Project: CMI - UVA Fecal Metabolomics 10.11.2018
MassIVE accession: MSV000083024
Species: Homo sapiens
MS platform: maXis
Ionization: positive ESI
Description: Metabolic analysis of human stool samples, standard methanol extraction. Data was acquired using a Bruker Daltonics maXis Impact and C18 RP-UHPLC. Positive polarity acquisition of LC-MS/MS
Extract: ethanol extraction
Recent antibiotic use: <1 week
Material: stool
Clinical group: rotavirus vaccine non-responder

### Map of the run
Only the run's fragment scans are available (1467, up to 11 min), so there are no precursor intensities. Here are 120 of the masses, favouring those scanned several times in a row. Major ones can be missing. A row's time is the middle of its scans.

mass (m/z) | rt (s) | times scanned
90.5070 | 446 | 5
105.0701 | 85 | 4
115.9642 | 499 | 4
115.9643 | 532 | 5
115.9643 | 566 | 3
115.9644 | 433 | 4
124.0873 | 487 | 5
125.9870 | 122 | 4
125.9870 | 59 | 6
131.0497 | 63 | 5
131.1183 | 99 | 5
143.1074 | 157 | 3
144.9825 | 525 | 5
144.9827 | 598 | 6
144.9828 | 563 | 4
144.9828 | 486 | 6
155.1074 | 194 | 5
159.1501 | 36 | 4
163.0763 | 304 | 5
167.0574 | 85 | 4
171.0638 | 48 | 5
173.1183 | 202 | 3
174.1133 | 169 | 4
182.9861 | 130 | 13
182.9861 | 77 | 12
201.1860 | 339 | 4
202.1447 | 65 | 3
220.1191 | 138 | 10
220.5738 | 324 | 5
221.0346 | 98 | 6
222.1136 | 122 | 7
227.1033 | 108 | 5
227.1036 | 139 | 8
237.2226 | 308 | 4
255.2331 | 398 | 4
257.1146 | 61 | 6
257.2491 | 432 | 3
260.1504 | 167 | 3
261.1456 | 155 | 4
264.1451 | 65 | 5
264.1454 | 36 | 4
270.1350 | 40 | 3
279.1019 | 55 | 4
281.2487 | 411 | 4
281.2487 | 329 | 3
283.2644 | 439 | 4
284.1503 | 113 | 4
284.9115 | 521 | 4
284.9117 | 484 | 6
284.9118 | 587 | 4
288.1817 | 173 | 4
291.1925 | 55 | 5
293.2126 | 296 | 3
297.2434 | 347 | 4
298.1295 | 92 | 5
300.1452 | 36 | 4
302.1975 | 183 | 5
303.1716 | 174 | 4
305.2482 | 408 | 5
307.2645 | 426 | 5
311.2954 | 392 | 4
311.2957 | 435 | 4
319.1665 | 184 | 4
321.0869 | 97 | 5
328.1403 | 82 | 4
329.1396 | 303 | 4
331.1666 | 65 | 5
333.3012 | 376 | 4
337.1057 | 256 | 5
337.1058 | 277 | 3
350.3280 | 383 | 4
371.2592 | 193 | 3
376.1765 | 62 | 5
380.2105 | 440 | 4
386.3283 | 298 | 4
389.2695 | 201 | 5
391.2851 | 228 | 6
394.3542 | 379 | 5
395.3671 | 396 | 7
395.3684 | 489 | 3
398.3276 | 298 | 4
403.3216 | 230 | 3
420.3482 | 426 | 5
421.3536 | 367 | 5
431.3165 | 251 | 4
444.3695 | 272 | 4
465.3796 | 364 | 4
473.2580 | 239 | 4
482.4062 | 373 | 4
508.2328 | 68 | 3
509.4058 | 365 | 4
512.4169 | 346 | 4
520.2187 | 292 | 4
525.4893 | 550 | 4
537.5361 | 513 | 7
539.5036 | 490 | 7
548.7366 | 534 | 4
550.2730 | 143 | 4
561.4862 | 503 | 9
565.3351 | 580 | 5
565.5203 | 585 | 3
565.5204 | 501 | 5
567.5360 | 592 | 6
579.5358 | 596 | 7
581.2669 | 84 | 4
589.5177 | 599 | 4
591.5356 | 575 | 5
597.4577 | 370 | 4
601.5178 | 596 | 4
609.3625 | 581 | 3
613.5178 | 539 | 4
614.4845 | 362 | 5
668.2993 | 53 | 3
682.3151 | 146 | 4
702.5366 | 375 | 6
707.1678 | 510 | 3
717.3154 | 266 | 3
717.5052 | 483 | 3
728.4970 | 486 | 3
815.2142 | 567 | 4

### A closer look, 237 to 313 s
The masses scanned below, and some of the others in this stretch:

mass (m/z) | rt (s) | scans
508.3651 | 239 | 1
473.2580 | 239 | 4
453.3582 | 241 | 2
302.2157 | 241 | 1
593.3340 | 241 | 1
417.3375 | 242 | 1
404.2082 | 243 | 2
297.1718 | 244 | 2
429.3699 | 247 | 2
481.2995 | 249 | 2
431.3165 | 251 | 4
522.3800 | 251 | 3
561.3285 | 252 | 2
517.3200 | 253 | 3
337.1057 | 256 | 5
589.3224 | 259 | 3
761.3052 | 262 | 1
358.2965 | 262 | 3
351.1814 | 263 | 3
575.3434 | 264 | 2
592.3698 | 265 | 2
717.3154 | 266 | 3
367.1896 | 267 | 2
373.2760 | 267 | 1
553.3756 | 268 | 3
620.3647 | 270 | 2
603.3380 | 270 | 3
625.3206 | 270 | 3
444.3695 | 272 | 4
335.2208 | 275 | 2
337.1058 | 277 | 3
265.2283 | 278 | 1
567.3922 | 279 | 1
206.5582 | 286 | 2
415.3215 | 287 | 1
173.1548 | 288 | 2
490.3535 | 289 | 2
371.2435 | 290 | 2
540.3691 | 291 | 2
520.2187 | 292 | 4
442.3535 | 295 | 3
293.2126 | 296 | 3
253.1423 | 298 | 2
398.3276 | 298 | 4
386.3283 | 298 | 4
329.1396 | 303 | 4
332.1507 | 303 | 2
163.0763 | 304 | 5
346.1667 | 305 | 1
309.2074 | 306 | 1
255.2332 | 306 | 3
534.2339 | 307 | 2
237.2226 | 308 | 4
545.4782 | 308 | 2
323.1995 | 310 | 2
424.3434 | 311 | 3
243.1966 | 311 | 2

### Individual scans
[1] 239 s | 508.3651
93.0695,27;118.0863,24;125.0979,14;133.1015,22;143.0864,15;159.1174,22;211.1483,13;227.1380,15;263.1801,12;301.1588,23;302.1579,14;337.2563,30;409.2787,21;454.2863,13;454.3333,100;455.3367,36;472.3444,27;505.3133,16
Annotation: The ion is C29H50NO6+. Likely class: Steroids and steroid derivatives.
Peak formulas, by exact mass: 93.0695 = C7H9+ | 118.0863 = C5H12NO2+ | 133.1015 = C10H13+ | 143.0864 = C11H11+ | 159.1174 = C12H15+ | 211.1483 = C16H19+ | 263.1801 = C20H23+ | 454.3333 = C29H44NO3+ loss of 3 H2O | 472.3444 = C29H46NO4+ loss of 2 H2O

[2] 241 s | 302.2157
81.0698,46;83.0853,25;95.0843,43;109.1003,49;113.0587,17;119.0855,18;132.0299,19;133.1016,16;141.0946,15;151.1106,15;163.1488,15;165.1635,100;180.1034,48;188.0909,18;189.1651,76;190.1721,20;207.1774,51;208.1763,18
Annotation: Ion formula probably C16H32NO2S+. This spectrum alone may not be enough to confirm it.

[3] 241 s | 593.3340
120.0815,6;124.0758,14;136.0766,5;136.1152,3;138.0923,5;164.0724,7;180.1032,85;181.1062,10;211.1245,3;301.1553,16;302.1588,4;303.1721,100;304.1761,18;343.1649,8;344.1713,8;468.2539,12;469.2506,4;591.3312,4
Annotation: Likely formula C33H44N4O6 ([M+H]+, ion C33H45N4O6+). Likely class: Tetrapyrroles and derivatives.
Peak formulas, by exact mass: 120.0815 = C8H10N+ | 124.0758 = C7H10NO+ | 136.0766 = C8H10NO+ | 138.0923 = C8H12NO+ | 180.1032 = C10H14NO2+ | 301.1553 = C17H21N2O3+ | 303.1721 = C17H23N2O3+ | 343.1649 = C19H23N2O4+ | 468.2539 = C31H34NO3+
Structure candidates for C33H44N4O6 [M+H]+, most likely first: 47% Urobilinogen, CCC1=C(C)C(Cc2[nH]c(Cc3[nH]c(CC4NC(=O)C(C)=C4CC)c(C)c3CCC(=O)O)c(CCC(=O)O)c2C)NC1=O | 14% CCC1=C(C)C(Cc2[nH]c(Cc3[nH]c(CC4NC(=O)C(CC)=C4C)c(C)c3CCC(=O)O)c(CCC(=O)O)c2C)NC1=O | 39% other

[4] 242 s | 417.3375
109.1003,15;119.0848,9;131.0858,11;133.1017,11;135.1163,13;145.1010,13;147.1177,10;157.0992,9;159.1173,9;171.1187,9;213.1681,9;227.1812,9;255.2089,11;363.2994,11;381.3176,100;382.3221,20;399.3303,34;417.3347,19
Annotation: The ion is C27H45O3+. Likely class: Steroids and steroid derivatives.
Peak formulas, by exact mass: 131.0858 = C10H11+ | 133.1017 = C10H13+ | 145.1010 = C11H13+ | 147.1177 = C11H15+ | 159.1173 = C12H15+ | 227.1812 = C17H23+ loss of C10H22O3 | 381.3176 = C27H41O+ loss of 2 H2O | 417.3347 = C27H45O3+ (precursor)
Structure candidates, most likely first: 25% Calcitriol, C=C1C(=CC=C2CCCC3(C)C2CCC3C(C)CCCC(C)(C)O)CC(O)CC1O as [M+H]+ | 16% Secalciferol, C=C1CCC(O)CC1=CC=C1CCCC2(C)C1CCC2C(C)CCC(O)C(C)(C)O as [M+H]+ | 5% Tacalcitol, C=C1C(=CC=C2CCCC3(C)C2CCC3C(C)CCC(O)C(C)C)CC(O)CC1O as [M+H]+ | 4% 5beta-Bufol, CC(CCCC(C)(O)CO)C1CCC2C3C(O)CC4CC(O)CCC4(C)C3CC(O)C12C as [M+H-2H2O]+ | 50% other

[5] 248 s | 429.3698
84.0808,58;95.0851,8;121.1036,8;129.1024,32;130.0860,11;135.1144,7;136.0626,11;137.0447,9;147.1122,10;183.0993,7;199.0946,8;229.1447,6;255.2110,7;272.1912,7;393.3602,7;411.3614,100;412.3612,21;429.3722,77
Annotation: Ion formula probably C24H49N2O4+.
Peak formulas, by exact mass: 84.0808 = C5H10N+ | 95.0851 = C7H11+ | 129.1024 = C6H13N2O+ | 130.0860 = C6H12NO2+ | 135.1144 = C5H15N2O2+ | 229.1447 = C12H21O4+ | 411.3614 = C24H47N2O3+ loss of H2O | 429.3722 = C24H49N2O4+ (precursor)

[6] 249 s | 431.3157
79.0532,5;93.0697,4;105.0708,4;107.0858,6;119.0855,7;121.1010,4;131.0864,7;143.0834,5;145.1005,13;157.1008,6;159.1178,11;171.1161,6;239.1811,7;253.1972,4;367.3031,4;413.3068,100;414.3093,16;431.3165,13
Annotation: The ion is C27H43O4+. Likely class: Steroids and steroid derivatives.
Peak formulas, by exact mass: 105.0708 = C8H9+ | 107.0858 = C8H11+ | 119.0855 = C9H11+ | 121.1010 = C9H13+ | 131.0864 = C10H11+ | 159.1178 = C12H15+ | 239.1811 = C18H23+ loss of C9H20O4 | 253.1972 = C19H25+ loss of C8H18O4 | 413.3068 = C27H41O3+ loss of H2O | 431.3165 = C27H43O4+ (precursor)

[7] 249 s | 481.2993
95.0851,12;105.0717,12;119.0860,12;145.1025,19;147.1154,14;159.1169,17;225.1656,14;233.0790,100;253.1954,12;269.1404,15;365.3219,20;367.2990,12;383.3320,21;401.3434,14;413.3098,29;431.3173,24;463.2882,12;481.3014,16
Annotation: Likely formula C27H48O7S ([M+H-2H2O]+, ion C27H45O5S+). Likely class: Steroids and steroid derivatives. A better scan would help confirm this.
Peak formulas, by exact mass: 95.0851 = C7H11+ | 119.0860 = C9H11+ | 145.1025 = C11H13+ | 159.1169 = C12H15+ | 225.1656 = C17H21+ | 253.1954 = C19H25+ | 269.1404 = C14H21O5+ | 383.3320 = C27H43O+ loss of H2O4S | 401.3434 = C27H45O2+ loss of SO3 | 431.3173 = C27H43O4+ loss of H2OS | 463.2882 = C27H43O4S+ loss of H2O | 481.3014 = C27H45O5S+ (precursor)

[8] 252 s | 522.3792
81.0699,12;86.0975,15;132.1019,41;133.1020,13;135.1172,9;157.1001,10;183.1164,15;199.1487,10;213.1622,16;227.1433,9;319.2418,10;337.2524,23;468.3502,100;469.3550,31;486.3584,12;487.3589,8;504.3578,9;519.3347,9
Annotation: Likely formula C30H51NO6 ([M+H]+, ion C30H52NO6+). Likely class: Steroids and steroid derivatives.
Peak formulas, by exact mass: 81.0699 = C6H9+ | 86.0975 = C5H12N+ | 132.1019 = C6H14NO2+ | 133.1020 = C10H13+ | 135.1172 = C10H15+ | 199.1487 = C15H19+ | 227.1433 = C16H19O+ | 468.3502 = C30H46NO3+ loss of 3 H2O | 486.3584 = C30H48NO4+ loss of 2 H2O

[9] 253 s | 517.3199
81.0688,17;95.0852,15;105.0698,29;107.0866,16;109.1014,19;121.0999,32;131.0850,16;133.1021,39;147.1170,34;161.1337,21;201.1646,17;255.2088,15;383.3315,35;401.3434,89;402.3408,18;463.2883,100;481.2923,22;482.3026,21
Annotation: Appears at about the same time as scan 7, and together they fit one molecule, C27H48O7S, as [M+H-2H2O]+ there and [M+H]+ here. So this ion is probably C27H49O7S+.
Peak formulas, by exact mass: 95.0852 = C7H11+ | 105.0698 = C8H9+ | 107.0866 = C8H11+ | 109.1014 = C8H13+ | 133.1021 = C10H13+ | 147.1170 = C11H15+ | 161.1337 = C12H17+ | 201.1646 = C15H21+ | 463.2883 = C27H43O4S+ loss of 3 H2O

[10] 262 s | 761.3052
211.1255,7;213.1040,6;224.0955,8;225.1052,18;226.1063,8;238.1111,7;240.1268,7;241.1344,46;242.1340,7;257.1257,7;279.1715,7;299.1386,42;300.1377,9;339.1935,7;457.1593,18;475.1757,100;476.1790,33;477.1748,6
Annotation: Ion formula probably C39H45N4O12+.
Peak formulas, by exact mass: 213.1040 = C13H13N2O+ | 241.1344 = C15H17N2O+ | 257.1257 = C10H17N4O4+ | 279.1715 = C15H23N2O3+ | 299.1386 = C14H21NO6+• | 339.1935 = C17H27N2O5+ | 457.1593 = C18H25N4O10+ | 477.1748 = C19H29N2O12+
Structure candidates for C39H44N4O12 [M+H]+, most likely first: 16% Bilirubin glucuronide, C=CC1=C(C)C(=Cc2[nH]c(Cc3[nH]c(C=C4NC(=O)C(C)=C4C=C)c(C)c3CCC(=O)O)c(CCC(=O)OC3OC(C(=O)O)C(O)C(O)C3O)c2C)NC1=O | 6% C=CC1=C(C)C(=Cc2[nH]c(Cc3c(CCC(=O)O)c(C)c(C=C4NC(=O)C(C)=C4C=C)n3C3OC(C(=O)O)C(O)C(O)C3O)c(CCC(=O)O)c2C)NC1=O (in silico) | 5% mono(glucosyluronic acid)bilirubin, C=CC1=C(C)C(=Cc2[nH]c(Cc3[nH]c(C=C4NC(=O)C(C)=C4C=C)c(C)c3CCC(=O)OC3OC(C(=O)O)C(O)C(O)C3O)c(CCC(=O)O)c2C)NC1=O | 3% C=CC1=C(C)C(=Cc2[nH]c(Cc3[nH]c(C=C4NC(=O)C(C)=C4C=C)c(C)c3CCC(=O)O)c(CCC(=O)OC3C(O)C(O)OC(C(=O)O)C3O)c2C)NC1=O | 70% other

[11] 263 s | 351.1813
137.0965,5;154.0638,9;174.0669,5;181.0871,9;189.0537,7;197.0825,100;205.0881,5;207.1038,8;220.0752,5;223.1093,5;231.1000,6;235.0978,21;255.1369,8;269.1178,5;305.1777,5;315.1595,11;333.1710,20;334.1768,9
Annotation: Likely formula C19H26O6 ([M+H]+, ion C19H27O6+).
Peak formulas, by exact mass: 137.0965 = C9H13O+ | 181.0871 = C10H13O3+ loss of C9H14O3 | 197.0825 = C10H13O4+ loss of C9H14O2 | 235.0978 = C13H15O4+ loss of C6H12O2 | 269.1178 = C17H17O3+ | 315.1595 = C19H23O4+ loss of 2 H2O | 333.1710 = C19H25O5+ loss of H2O

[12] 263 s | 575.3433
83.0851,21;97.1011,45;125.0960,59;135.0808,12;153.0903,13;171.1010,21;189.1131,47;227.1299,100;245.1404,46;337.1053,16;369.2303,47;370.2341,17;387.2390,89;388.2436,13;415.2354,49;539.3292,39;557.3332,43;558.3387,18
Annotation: Likely formula C29H50O11 ([M+H]+, ion C29H51O11+). Likely class: Glycerolipids.
Peak formulas, by exact mass: 83.0851 = C6H11+ | 97.1011 = C7H13+ | 125.0960 = C8H13O+ | 135.0808 = C9H11O+ | 189.1131 = C9H17O4+ | 227.1299 = C12H19O4+ | 245.1404 = C12H21O5+ | 369.2303 = C20H33O6+ | 387.2390 = C20H35O7+ loss of C9H16O4 | 415.2354 = C21H35O8+ loss of C8H16O3 | 557.3332 = C29H49O10+ loss of H2O

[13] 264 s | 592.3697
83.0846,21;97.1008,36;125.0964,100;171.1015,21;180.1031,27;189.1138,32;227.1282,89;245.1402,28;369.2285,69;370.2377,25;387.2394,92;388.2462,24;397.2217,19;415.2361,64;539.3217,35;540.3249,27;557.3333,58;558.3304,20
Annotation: Comes out with scan 12, and together they fit one molecule, C29H50O11, as [M+H]+ there and [M+NH4]+ here. The ion is then C29H54NO11+.
Peak formulas, by exact mass: 97.1008 = C7H13+ | 125.0964 = C8H13O+ | 171.1015 = C9H15O3+ | 180.1031 = C10H14NO2+ | 189.1138 = C9H17O4+ | 227.1282 = C12H19O4+ | 245.1402 = C12H21O5+ | 369.2285 = C20H33O6+ | 370.2377 = C20H34O6+• | 387.2394 = C20H35O7+ | 415.2361 = C21H35O8+ loss of C8H19NO3 | 539.3217 = C29H47O9+ loss of 2 H2O + NH3 | 557.3333 = C29H49O10+ loss of H2O + NH3 | 558.3304 = C28H48NO10+

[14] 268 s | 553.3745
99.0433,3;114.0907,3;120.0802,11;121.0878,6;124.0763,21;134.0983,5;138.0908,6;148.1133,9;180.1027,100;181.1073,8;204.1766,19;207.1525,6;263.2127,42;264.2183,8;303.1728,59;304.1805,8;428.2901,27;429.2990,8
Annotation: By mass alone: 148.1133 C10H14N+, 124.0763 C7H10NO+.

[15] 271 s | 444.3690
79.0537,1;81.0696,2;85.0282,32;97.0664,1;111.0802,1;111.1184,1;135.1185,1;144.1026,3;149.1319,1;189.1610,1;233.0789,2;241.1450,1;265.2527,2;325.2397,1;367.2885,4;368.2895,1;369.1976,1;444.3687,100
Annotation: acylcarnitine; CAR 18:0;O; C25H49NO5; [M+H]+.
Peak formulas, by exact mass: 81.0696 = C6H9+ | 85.0282 = C4H5O2+ | 144.1026 = C7H14NO2+ | 241.1450 = C13H21O4+ | 265.2527 = C18H33O+ loss of C7H17NO4 | 444.3687 = C25H50NO5+ (precursor)

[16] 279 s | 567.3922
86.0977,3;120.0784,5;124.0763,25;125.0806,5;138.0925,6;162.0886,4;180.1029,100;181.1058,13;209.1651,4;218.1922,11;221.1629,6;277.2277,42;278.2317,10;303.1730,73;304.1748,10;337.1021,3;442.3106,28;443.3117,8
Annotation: By mass alone: 138.0925 C8H12NO+, 124.0763 C7H10NO+.

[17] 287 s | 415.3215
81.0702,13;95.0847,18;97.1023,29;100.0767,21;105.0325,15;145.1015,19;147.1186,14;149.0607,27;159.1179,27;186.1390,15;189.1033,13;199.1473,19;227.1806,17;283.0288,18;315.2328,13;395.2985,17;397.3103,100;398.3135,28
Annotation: The ion is C27H43O3+.
Peak formulas, by exact mass: 81.0702 = C6H9+ | 97.1023 = C7H13+ | 145.1015 = C11H13+ | 149.0607 = C9H9O2+ | 159.1179 = C12H15+ | 227.1806 = C17H23+ loss of C10H20O3 | 315.2328 = C21H31O2+ loss of C6H12O | 397.3103 = C27H41O2+ loss of H2O

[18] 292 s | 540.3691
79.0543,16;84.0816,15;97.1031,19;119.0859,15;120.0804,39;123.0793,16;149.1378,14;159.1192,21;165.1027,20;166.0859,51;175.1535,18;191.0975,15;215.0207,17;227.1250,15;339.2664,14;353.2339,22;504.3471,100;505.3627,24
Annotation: [M+H]+ of C33H49NO5; a weak lead is Phenylalanine conjugated chenodeoxycholic acid, CC(CCC(=O)NC(Cc1ccccc1)C(=O)O)C1CCC2C3C(O)CC4CC(O)CCC4(C)C3CCC12C or something close to it.

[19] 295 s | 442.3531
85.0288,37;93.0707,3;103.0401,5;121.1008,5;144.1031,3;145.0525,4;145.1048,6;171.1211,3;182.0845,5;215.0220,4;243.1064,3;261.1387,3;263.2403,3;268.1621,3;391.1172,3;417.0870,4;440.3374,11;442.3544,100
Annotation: acylcarnitine; CAR 18:1;O; C25H47NO5; [M+H]+.
Peak formulas, by exact mass: 85.0288 = C4H5O2+ | 93.0707 = C7H9+ | 103.0401 = C4H7O3+ | 121.1008 = C9H13+ | 144.1031 = C7H14NO2+ | 145.0525 = C9H7NO+• | 442.3544 = C25H48NO5+ (precursor)

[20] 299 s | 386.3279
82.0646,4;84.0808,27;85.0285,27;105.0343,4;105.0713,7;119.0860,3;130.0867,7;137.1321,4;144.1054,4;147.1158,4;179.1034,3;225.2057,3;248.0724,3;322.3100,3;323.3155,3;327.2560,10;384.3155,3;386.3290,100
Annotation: The ion is C22H44NO4+.
Peak formulas, by exact mass: 82.0646 = C5H8N+ | 84.0808 = C5H10N+ | 85.0285 = C4H5O2+ | 105.0343 = C7H5O+ | 105.0713 = C8H9+ | 119.0860 = C9H11+ | 130.0867 = C6H12NO2+ | 137.1321 = C10H17+ | 327.2560 = C19H35O4+ loss of C3H9N | 386.3290 = C22H44NO4+ (precursor)

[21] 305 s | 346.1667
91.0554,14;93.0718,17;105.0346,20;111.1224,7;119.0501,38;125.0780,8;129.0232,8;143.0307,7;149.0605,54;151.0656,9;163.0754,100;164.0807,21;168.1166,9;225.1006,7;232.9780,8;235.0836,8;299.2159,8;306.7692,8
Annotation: The ion is C19H24NO5+.
Peak formulas, by exact mass: 91.0554 = C7H7+ | 105.0346 = C7H5O+ | 119.0501 = C8H7O+ | 149.0605 = C9H9O2+ loss of C10H15NO3 | 163.0754 = C10H11O2+ loss of C9H13NO3

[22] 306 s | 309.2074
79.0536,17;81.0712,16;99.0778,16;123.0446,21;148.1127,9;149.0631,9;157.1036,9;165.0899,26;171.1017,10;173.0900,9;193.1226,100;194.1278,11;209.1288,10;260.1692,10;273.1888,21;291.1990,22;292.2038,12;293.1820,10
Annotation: The ion is C18H29O4+.
Peak formulas, by exact mass: 79.0536 = C6H7+ | 81.0712 = C6H9+ | 123.0446 = C7H7O2+ loss of C11H22O2 | 171.1017 = C9H15O3+ loss of C9H14O | 193.1226 = C12H17O2+ loss of C6H12O2 | 292.2038 = C18H28O3+•

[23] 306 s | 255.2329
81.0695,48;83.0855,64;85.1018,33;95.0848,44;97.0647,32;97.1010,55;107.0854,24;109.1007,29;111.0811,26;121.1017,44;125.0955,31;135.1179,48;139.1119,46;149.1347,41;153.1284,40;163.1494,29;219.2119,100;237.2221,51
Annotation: The ion is C16H31O2+.
Peak formulas, by exact mass: 81.0695 = C6H9+ loss of C10H22O2 | 83.0855 = C6H11+ loss of C10H20O2 | 85.1018 = C6H13+ loss of C10H18O2 | 97.0647 = C6H9O+ loss of C10H22O | 97.1010 = C7H13+ loss of C9H18O2 | 107.0854 = C8H11+ | 109.1007 = C8H13+ loss of C8H18O2 | 111.0811 = C7H11O+ loss of C9H20O | 121.1017 = C9H13+ | 135.1179 = C10H15+ | 139.1119 = C9H15O+ loss of C7H16O | 153.1284 = C10H17O+ loss of C6H14O | 219.2119 = C16H27+ loss of 2 H2O | 237.2221 = C16H29O+ loss of H2O

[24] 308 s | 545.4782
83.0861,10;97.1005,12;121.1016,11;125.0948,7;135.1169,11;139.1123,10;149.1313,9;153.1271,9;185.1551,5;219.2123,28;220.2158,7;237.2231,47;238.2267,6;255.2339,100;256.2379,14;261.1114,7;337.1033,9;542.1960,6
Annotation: The ion is C32H65O6+. Likely class: Fatty Acyls.
Peak formulas, by exact mass: 83.0861 = C6H11+ | 121.1016 = C9H13+ | 135.1169 = C10H15+ | 139.1123 = C9H15O+ | 153.1271 = C10H17O+ | 185.1551 = C11H21O2+ | 219.2123 = C16H27+ | 237.2231 = C16H29O+ | 255.2339 = C16H31O2+

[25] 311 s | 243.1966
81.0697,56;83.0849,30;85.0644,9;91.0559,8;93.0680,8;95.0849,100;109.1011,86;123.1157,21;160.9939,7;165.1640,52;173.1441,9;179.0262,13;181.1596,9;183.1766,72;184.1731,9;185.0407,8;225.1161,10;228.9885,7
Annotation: The ion is C14H27O3+. A better scan would help confirm this.

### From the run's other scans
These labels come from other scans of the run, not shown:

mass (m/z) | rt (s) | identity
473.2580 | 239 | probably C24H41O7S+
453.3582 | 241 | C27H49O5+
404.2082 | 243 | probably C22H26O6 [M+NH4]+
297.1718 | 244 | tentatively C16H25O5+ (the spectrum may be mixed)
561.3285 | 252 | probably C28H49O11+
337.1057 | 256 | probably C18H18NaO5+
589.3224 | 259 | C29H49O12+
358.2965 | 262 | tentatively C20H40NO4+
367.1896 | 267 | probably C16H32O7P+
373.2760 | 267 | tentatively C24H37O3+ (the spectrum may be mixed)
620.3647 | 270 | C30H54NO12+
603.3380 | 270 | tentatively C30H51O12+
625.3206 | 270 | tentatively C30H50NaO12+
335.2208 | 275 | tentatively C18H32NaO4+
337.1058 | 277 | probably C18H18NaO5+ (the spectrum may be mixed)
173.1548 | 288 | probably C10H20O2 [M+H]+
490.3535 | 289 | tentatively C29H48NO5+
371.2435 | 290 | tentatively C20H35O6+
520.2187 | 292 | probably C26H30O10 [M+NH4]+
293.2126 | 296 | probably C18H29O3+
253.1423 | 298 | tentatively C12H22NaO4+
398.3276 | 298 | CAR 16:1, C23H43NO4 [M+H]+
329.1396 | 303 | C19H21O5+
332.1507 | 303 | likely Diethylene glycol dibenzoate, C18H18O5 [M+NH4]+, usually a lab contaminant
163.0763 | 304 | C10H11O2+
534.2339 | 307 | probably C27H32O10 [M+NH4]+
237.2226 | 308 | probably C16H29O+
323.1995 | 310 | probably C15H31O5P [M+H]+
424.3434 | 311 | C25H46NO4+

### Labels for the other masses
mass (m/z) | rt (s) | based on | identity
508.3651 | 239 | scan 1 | C29H50NO6+
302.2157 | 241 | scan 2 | tentatively C16H32NO2S+
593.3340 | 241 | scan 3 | probably C33H44N4O6 [M+H]+
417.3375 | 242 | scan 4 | C27H45O3+
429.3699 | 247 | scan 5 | tentatively C24H49N2O4+
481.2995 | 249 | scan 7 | probably C27H48O7S [M+H-2H2O]+
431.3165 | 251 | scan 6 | C27H43O4+
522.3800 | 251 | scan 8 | probably C30H51NO6 [M+H]+
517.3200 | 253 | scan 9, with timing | probably [M+H]+ of the molecule that gives 481.2995 (C27H48O7S)
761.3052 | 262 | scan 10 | tentatively C39H45N4O12+
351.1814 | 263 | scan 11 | probably C19H26O6 [M+H]+
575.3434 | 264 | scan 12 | probably C29H50O11 [M+H]+
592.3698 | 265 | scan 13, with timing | probably [M+NH4]+ of the molecule that gives 575.3434 (C29H50O11)
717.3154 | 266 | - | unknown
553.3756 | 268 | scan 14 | unknown
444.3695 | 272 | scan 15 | CAR 18:0;O, C25H49NO5 [M+H]+
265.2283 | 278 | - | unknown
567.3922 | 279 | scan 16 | unknown
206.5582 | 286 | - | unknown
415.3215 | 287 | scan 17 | C27H43O3+
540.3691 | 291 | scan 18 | tentatively Phenylalanine conjugated chenodeoxycholic acid or an isomer, C33H49NO5 [M+H]+
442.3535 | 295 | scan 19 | CAR 18:1;O, C25H47NO5 [M+H]+
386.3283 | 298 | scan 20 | C22H44NO4+
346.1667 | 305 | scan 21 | C19H24NO5+
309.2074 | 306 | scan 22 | C18H29O4+
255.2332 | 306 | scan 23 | C16H31O2+
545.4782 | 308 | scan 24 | C32H65O6+
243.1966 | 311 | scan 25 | probably C14H27O3+

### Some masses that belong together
- At 249 s, 2 masses probably come from one molecule, C27H48O7S: 481.2995 [M+H-2H2O]+ and 517.3200 [M+H]+.
- At 264 s, 2 masses probably come from one molecule, C29H50O11: 575.3434 [M+H]+ and 592.3698 [M+NH4]+.